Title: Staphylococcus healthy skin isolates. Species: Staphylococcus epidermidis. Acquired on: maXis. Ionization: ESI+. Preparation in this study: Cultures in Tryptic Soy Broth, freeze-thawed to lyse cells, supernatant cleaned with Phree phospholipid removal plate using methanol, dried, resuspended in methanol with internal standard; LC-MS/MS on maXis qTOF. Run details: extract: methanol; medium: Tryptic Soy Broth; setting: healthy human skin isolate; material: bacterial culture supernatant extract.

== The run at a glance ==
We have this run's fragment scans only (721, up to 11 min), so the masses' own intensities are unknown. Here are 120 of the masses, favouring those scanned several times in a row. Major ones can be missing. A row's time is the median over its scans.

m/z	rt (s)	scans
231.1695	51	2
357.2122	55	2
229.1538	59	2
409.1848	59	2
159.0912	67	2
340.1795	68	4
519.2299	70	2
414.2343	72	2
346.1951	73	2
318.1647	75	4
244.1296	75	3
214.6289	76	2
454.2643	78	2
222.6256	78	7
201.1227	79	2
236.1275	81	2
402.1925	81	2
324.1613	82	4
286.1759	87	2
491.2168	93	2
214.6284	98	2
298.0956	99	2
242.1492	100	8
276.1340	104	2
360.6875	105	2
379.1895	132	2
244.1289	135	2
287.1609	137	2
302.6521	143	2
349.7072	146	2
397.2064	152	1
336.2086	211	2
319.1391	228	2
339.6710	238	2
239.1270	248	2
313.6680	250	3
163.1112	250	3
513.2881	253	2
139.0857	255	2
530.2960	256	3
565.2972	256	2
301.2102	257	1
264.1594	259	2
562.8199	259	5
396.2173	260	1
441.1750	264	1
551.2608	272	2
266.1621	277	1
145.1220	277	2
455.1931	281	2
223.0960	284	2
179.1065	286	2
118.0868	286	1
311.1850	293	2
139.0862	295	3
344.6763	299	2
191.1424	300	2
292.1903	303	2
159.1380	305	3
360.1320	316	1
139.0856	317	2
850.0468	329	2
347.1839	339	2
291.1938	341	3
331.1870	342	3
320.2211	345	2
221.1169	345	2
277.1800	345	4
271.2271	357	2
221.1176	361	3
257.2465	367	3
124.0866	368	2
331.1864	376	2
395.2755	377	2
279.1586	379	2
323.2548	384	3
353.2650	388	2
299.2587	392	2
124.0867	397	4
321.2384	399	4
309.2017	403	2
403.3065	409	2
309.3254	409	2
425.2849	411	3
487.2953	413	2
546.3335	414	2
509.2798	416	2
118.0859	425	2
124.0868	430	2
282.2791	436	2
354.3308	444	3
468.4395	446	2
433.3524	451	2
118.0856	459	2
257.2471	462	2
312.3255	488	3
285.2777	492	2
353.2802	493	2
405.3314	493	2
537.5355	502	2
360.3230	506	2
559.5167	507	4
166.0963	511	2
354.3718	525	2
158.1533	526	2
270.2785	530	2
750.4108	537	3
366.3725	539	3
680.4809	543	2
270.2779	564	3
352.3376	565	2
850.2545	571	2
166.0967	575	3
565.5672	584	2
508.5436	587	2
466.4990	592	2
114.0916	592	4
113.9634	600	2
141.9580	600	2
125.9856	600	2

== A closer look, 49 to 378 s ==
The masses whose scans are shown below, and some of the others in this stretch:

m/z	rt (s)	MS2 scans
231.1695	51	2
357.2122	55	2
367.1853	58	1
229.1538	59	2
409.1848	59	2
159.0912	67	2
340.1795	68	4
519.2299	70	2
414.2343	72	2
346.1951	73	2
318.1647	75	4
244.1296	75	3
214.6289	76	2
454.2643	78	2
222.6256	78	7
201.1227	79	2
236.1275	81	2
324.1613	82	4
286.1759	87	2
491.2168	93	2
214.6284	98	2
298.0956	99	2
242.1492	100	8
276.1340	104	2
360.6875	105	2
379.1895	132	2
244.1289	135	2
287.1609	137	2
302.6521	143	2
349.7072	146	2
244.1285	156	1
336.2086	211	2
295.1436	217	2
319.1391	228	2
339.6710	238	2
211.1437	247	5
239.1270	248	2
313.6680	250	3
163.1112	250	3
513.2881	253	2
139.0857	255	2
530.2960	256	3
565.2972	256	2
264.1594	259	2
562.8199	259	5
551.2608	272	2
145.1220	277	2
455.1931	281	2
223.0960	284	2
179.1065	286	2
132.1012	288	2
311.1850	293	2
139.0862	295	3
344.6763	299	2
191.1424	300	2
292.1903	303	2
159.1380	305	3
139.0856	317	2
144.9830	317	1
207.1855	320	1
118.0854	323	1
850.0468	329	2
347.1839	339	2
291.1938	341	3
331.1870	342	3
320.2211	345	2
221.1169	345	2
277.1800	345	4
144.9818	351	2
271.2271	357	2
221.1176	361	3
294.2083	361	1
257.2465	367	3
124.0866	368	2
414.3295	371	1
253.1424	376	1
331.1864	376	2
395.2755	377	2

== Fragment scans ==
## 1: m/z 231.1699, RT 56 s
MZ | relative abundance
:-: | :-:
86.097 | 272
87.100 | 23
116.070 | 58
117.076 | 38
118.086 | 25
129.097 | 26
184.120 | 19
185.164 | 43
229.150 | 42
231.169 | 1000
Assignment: C11H23N2O3+; most likely C11H22N2O3 as [M+H]+. No structure assigned. Confidence 0.84. Likely class: Carboxylic acids and derivatives.
Fragment ions:
- m/z 86.097 C5H12N+ loss of C6H11NO3
- m/z 116.070 C5H10NO2+ loss of C6H13NO
- m/z 118.086 C5H12NO2+ loss of C6H11NO
- m/z 185.164 C10H21N2O+ loss of CH2O2
- m/z 231.169 precursor

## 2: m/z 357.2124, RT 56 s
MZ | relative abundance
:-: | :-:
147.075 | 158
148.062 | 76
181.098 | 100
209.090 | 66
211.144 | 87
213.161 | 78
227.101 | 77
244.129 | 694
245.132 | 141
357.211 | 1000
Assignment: Ion formula probably C16H29N4O5+. Confidence 0.58.
Fragment ions:
- m/z 147.075 C5H11N2O3+
- m/z 148.062 C5H10NO4+
- m/z 181.098 C9H13N2O2+ loss of C7H16N2O3
- m/z 209.090 C10H13N2O3+ loss of C6H16N2O2
- m/z 211.144 C11H19N2O2+ loss of C5H10N2O3
- m/z 213.161 C11H21N2O2+ loss of C5H8N2O3
- m/z 227.101 C10H15N2O4+ loss of C6H14N2O
- m/z 244.129 C10H18N3O4+ loss of C6H11NO
- m/z 357.211 precursor
Candidates for C16H28N4O5 [M+H]+, with the chance of each:
- Ile-Pro-Gln, CCC(C)C(N)C(=O)N1CCCC1C(=O)NC(CCC(N)=O)C(=O)O 0.29
- Leu-Pro-Gln, CC(C)CC(N)C(=O)N1CCCC1C(=O)NC(CCC(N)=O)C(=O)O 0.09
- other 0.62

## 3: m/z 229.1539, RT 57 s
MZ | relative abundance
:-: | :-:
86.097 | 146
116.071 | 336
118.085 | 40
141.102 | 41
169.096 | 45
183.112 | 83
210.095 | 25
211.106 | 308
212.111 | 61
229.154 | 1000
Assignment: Ion formula probably C11H21N2O3+. Confidence 0.69. Likely class: Carboxylic acids and derivatives.
Fragment ions:
- m/z 86.097 C5H12N+ loss of C6H9NO3
- m/z 116.071 C5H10NO2+ loss of C6H11NO
- m/z 118.085 C5H12NO2+ loss of C6H9NO
- m/z 141.102 C7H13N2O+ loss of C4H8O2
- m/z 169.096 C8H13N2O2+ loss of C3H8O
- m/z 183.112 C9H15N2O2+ loss of C2H6O
- m/z 229.154 precursor
Candidates for C11H20N2O3 [M+H]+, with the chance of each:
- H-Ile-Pro-OH, CCC(C)C(N)C(=O)N1CCCC1C(=O)O 0.12
- Leucylproline, CC(C)CC(N)C(=O)N1CCCC1C(=O)O 0.11
- other 0.77

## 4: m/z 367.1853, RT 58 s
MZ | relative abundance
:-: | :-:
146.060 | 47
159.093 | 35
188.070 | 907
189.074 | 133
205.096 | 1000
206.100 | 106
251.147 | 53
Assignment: Tentative formulas, best first: C18H27N2O6+, score 0.26. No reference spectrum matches.

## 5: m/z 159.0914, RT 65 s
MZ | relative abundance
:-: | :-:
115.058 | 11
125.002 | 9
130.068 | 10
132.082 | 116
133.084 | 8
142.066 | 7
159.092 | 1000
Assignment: C10H11N2+; most likely C10H10N2 as [M+H]+. No structure assigned. Confidence 0.80.
Fragment ions:
- m/z 132.082 C9H10N+ loss of HCN
- m/z 142.066 C10H8N+ loss of NH3
- m/z 159.092 precursor
Candidates for C10H10N2 [M+H]+, with the chance of each:
- 1,2,3,4-tetrahydropyrrolo[2,3-b]indole, c1ccc2c3c([nH]c2c1)NCC3 0.15
- other 0.85

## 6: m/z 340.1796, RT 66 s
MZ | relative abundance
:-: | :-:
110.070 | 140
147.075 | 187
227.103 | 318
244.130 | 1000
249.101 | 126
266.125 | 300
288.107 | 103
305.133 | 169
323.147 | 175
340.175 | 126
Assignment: [M+H]+ of C18H21N5O2; a weak lead is Alogliptin, Cn1c(=O)cc(N2CCCC(N)C2)n(Cc2ccccc2C#N)c1=O or something close to it. A better scan would help confirm this. Confidence 0.56.
Fragment ions:
- m/z 110.070 C5H8N3+
- m/z 249.101 C16H13N2O+ loss of C2H9N3O
- m/z 323.147 C18H19N4O2+ loss of NH3
- m/z 340.175 precursor
Candidates for C18H21N5O2 [M+H]+, with the chance of each:
- Alogliptin, Cn1c(=O)cc(N2CCCC(N)C2)n(Cc2ccccc2C#N)c1=O 0.31
- other 0.69

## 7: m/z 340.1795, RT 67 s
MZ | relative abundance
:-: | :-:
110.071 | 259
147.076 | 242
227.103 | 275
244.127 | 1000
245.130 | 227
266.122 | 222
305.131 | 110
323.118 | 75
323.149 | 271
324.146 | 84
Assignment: Ion formula probably C18H22N5O2+. A better scan would help confirm this. Some main peaks are unassigned, so the spectrum may be mixed.

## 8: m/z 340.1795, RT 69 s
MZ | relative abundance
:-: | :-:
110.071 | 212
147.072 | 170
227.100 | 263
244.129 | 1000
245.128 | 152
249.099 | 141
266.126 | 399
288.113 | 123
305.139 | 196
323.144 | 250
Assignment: [M+H]+ of C18H21N5O2; a weak lead is Alogliptin, Cn1c(=O)cc(N2CCCC(N)C2)n(Cc2ccccc2C#N)c1=O or something close to it. A better scan would help confirm this. Confidence 0.54.
Fragment ions:
- m/z 110.071 C5H8N3+
- m/z 245.128 C14H17N2O2+ loss of C4H5N3
- m/z 249.099 C16H13N2O+ loss of C2H9N3O
- m/z 266.126 C16H16N3O+ loss of C2H6N2O
- m/z 305.139 C18H17N4O+ loss of H2O + NH3
Candidates for C18H21N5O2 [M+H]+, with the chance of each:
- Alogliptin, Cn1c(=O)cc(N2CCCC(N)C2)n(Cc2ccccc2C#N)c1=O 0.31
- other 0.69

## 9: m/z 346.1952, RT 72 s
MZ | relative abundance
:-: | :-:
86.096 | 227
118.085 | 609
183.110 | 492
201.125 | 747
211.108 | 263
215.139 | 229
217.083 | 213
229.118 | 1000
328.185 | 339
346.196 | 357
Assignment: [M+H]+ of C15H27N3O6; a weak lead is Glu-Val-Val, CC(C)C(NC(=O)C(NC(=O)C(N)CCC(=O)O)C(C)C)C(=O)O or something close to it. Confidence 0.51.
Fragment ions:
- m/z 86.096 C5H12N+
- m/z 118.085 C5H12NO2+
- m/z 211.108 C10H15N2O3+ loss of C5H13NO3
- m/z 215.139 C10H19N2O3+ loss of C5H9NO3
- m/z 229.118 C10H17N2O4+ loss of C5H11NO2
- m/z 328.185 C15H26N3O5+ loss of H2O
- m/z 346.196 precursor
Candidates for C15H27N3O6 [M+H]+, with the chance of each:
- Glu-Val-Val, CC(C)C(NC(=O)C(NC(=O)C(N)CCC(=O)O)C(C)C)C(=O)O 0.36
- other 0.64

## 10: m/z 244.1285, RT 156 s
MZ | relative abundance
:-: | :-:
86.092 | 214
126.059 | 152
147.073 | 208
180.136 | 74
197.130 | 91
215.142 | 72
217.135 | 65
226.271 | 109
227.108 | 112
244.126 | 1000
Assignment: Ion formula probably C10H18N3O4+. A better scan would help confirm this.

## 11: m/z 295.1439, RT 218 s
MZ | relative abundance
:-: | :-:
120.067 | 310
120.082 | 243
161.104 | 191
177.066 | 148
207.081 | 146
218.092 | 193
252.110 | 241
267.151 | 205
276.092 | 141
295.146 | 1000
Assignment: Ion formula probably C18H19N2O2+. A better scan would help confirm this.

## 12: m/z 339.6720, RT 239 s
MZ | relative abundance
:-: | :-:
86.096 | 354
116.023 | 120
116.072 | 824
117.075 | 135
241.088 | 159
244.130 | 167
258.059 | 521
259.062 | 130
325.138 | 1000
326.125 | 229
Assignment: Low-mass fragments fit 116.072 C5H10NO2+, 86.096 C5H12N+. Possible markers: 86.096 (leucine or isoleucine immonium). No formula scored well. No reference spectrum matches.

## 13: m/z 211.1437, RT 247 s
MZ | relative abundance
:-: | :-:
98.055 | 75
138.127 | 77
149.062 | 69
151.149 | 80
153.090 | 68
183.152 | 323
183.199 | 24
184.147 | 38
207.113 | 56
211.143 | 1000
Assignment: Ion formula probably C11H19N2O2+.

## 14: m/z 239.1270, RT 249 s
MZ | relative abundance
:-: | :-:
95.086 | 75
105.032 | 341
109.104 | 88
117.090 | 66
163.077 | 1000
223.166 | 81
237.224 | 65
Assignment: The ion is C13H19O4+. A better scan would help confirm this. Some main peaks are unassigned, so the spectrum may be mixed.

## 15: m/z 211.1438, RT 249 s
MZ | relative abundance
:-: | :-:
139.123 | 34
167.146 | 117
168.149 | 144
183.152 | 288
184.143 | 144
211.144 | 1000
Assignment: Ion formula probably C11H19N2O2+.

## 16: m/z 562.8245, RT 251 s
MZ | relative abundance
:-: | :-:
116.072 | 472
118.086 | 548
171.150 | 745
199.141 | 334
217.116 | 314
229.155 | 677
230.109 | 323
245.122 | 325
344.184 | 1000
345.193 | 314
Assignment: Low-mass fragments fit 118.086 C5H12NO2+, 116.072 C5H10NO2+. No formula scored well. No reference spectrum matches.

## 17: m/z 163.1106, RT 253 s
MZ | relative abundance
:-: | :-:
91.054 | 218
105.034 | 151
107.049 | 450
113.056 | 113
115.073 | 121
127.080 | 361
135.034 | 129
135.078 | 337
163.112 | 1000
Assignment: Ion formula probably C11H15O+.

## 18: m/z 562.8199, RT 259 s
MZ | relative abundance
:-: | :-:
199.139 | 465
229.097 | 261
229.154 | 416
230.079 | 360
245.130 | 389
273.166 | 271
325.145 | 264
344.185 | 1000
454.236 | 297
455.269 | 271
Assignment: No formula scored well. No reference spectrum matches.

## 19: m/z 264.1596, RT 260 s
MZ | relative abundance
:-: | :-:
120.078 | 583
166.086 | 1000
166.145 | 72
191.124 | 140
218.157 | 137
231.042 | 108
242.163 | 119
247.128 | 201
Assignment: C15H22NO3+; most likely C15H21NO3 as [M+H]+. No structure assigned. A better scan would help confirm this. Confidence 0.89.
Fragment ions:
- m/z 166.086 C9H12NO2+ loss of C6H10O
Candidates for C15H21NO3 [M+H]+, with the chance of each:
- Phe-C6:0, CCCCCC(=O)NC(Cc1ccccc1)C(=O)O 0.42
- 2-(4-methylpentanoylamino)-3-phenylpropanoic acid, CC(C)CCC(=O)NC(Cc1ccccc1)C(=O)O 0.19
- other 0.39

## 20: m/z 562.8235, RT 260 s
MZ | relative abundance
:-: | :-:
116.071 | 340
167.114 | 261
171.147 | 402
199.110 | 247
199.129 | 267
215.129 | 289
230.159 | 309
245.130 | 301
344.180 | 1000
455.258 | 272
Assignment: Low-mass fragments fit 116.071 C5H10NO2+. No formula scored well. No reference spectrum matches.

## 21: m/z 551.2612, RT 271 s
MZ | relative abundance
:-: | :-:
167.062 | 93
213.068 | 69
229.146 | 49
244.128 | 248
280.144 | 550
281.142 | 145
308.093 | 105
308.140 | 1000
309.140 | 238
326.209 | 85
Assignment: C28H35N6O6+; most likely C28H34N6O6 as [M+H]+. No structure assigned. Confidence 0.89.
Fragment ions:
- m/z 167.062 C11H7N2+
- m/z 229.146 C13H17N4+
- m/z 244.128 C10H18N3O4+
- m/z 280.144 C17H18N3O+
- m/z 308.093 C18H14NO4+
- m/z 309.140 C22H17N2+

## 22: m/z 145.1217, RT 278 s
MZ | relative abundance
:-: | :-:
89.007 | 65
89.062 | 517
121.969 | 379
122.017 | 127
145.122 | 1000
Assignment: The ion is C8H17O2+. A better scan would help confirm this.

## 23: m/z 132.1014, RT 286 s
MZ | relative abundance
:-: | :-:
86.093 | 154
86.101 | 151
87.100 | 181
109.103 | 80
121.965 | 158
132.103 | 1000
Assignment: The ion is C6H14NO2+.

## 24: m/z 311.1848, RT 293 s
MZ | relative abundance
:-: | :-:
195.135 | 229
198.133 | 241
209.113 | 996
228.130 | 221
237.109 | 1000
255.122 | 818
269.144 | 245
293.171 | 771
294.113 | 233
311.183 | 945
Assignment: Ion formula probably C17H27O5+. A better scan would help confirm this. Some main peaks are unassigned, so the spectrum may be mixed.

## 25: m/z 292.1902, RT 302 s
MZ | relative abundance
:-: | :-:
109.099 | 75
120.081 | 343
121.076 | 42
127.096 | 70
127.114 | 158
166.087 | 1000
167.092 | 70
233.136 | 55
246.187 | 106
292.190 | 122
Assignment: C17H26NO3+; most likely C17H25NO3 as [M+H]+. No structure assigned. A better scan would help confirm this. Confidence 0.92.
Fragment ions:
- m/z 120.081 C8H10N+ loss of C9H16O3
- m/z 166.087 C9H12NO2+ loss of C8H14O
- m/z 246.187 C16H24NO+ loss of CH2O2
- m/z 292.190 precursor
Candidates for C17H25NO3 [M+H]+, with the chance of each:
- Phe-C8:0, CCCCCCCC(=O)NC(Cc1ccccc1)C(=O)O 0.17
- other 0.83

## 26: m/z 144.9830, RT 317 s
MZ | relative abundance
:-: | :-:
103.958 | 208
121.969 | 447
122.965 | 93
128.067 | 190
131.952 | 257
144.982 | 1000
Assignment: Ion formula probably C5H2N2NaS+. Some main peaks are unassigned, so the spectrum may be mixed.

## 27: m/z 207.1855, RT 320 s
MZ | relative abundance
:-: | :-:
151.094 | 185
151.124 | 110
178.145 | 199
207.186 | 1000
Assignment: C13H23N2+; most likely C13H22N2 as [M+H]+. No structure assigned. Confidence 0.89.
Fragment ions:
- m/z 151.124 C9H15N2+ loss of C4H8
- m/z 207.186 precursor

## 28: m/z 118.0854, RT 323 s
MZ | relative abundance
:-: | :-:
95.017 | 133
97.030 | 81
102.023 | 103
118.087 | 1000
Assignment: Ion formula probably C5H12NO2+.

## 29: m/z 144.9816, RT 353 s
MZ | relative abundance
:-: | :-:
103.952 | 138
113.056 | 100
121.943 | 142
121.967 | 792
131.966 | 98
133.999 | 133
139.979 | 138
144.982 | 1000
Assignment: Probably not a sample metabolite as such: chromium adduct ion, CrC2H7NO3+. A better scan would help confirm this. Confidence 0.84.

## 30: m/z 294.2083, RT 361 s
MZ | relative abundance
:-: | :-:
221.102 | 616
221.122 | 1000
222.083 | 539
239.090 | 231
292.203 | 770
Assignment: Ion formula probably C17H28NO3+. A better scan would help confirm this.

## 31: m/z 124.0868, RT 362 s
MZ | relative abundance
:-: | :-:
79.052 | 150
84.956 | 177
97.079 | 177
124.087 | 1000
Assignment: Ion formula probably C6H10N3+.

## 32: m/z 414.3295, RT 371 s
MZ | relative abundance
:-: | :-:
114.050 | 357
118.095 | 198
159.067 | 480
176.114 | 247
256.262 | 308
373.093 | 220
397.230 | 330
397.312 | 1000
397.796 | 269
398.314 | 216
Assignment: The ion is C22H44N3O4+. A better scan would help confirm this. Some main peaks are unassigned, so the spectrum may be mixed.

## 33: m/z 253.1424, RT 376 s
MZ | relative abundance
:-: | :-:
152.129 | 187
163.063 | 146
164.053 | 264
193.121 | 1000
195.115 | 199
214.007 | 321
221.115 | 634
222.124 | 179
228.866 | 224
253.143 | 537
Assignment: Precursor loses CH4O to 221.115, C2H4O2 to 193.121. No formula scored well. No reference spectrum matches.

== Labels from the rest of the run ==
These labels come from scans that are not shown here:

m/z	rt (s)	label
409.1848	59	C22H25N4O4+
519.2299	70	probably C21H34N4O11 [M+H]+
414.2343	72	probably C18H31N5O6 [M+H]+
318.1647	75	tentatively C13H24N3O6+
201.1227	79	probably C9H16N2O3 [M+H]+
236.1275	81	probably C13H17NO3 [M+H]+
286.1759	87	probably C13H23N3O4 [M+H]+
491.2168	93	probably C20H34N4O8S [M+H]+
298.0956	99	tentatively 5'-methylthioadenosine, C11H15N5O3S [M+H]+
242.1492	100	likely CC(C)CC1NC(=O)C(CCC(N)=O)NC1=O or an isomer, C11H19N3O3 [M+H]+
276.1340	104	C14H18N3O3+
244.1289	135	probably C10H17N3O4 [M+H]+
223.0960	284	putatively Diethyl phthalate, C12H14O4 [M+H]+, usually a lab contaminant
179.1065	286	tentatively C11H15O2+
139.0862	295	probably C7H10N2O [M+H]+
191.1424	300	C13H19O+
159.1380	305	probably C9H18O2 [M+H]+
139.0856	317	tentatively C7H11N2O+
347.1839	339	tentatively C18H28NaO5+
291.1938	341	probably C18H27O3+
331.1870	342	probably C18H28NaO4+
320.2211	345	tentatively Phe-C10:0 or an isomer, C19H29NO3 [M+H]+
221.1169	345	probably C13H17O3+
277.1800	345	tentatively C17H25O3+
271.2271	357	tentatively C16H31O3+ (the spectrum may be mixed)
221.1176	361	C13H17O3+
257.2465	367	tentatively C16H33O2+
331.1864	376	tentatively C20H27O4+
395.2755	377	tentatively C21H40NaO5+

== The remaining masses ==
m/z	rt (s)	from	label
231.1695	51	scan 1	probably C11H22N2O3 [M+H]+
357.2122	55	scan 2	tentatively C16H29N4O5+
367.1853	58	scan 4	unassigned
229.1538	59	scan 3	tentatively C11H21N2O3+
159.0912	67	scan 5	probably C10H10N2 [M+H]+
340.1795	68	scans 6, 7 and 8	tentatively Alogliptin or an isomer, C18H21N5O2 [M+H]+
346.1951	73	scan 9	tentatively Glu-Val-Val or an isomer, C15H27N3O6 [M+H]+
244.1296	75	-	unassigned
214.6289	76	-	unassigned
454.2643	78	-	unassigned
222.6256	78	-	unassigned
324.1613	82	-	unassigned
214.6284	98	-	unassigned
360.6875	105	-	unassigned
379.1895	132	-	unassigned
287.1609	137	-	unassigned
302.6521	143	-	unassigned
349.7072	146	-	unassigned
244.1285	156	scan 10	tentatively C10H18N3O4+
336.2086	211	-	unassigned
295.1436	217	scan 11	tentatively C18H19N2O2+
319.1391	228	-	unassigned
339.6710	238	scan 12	unassigned
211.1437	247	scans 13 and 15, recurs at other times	tentatively C11H19N2O2+ (perhaps background, or a peak's tail)
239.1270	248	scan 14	probably C13H19O4+ (the spectrum may be mixed)
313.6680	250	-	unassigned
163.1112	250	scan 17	tentatively C11H15O+
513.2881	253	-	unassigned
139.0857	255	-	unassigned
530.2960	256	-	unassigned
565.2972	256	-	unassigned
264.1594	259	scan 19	probably C15H21NO3 [M+H]+
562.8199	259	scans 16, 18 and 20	unassigned
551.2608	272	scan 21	probably C28H34N6O6 [M+H]+
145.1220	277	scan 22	probably C8H17O2+
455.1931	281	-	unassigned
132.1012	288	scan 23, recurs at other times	probably C6H14NO2+ (perhaps background, or a peak's tail)
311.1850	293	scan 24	tentatively C17H27O5+ (the spectrum may be mixed)
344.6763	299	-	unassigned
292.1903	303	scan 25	probably C17H25NO3 [M+H]+
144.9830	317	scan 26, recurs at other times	tentatively C5H2N2NaS+ (the spectrum may be mixed) (perhaps background, or a peak's tail)
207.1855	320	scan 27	probably C13H22N2 [M+H]+
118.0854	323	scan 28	tentatively C5H12NO2+
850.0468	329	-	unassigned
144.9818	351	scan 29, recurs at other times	probably a chromium adduct ion (perhaps background, or a peak's tail)
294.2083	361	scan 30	tentatively C17H28NO3+
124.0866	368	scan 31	tentatively C6H10N3+
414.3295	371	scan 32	probably C22H44N3O4+ (the spectrum may be mixed)
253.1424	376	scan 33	unassigned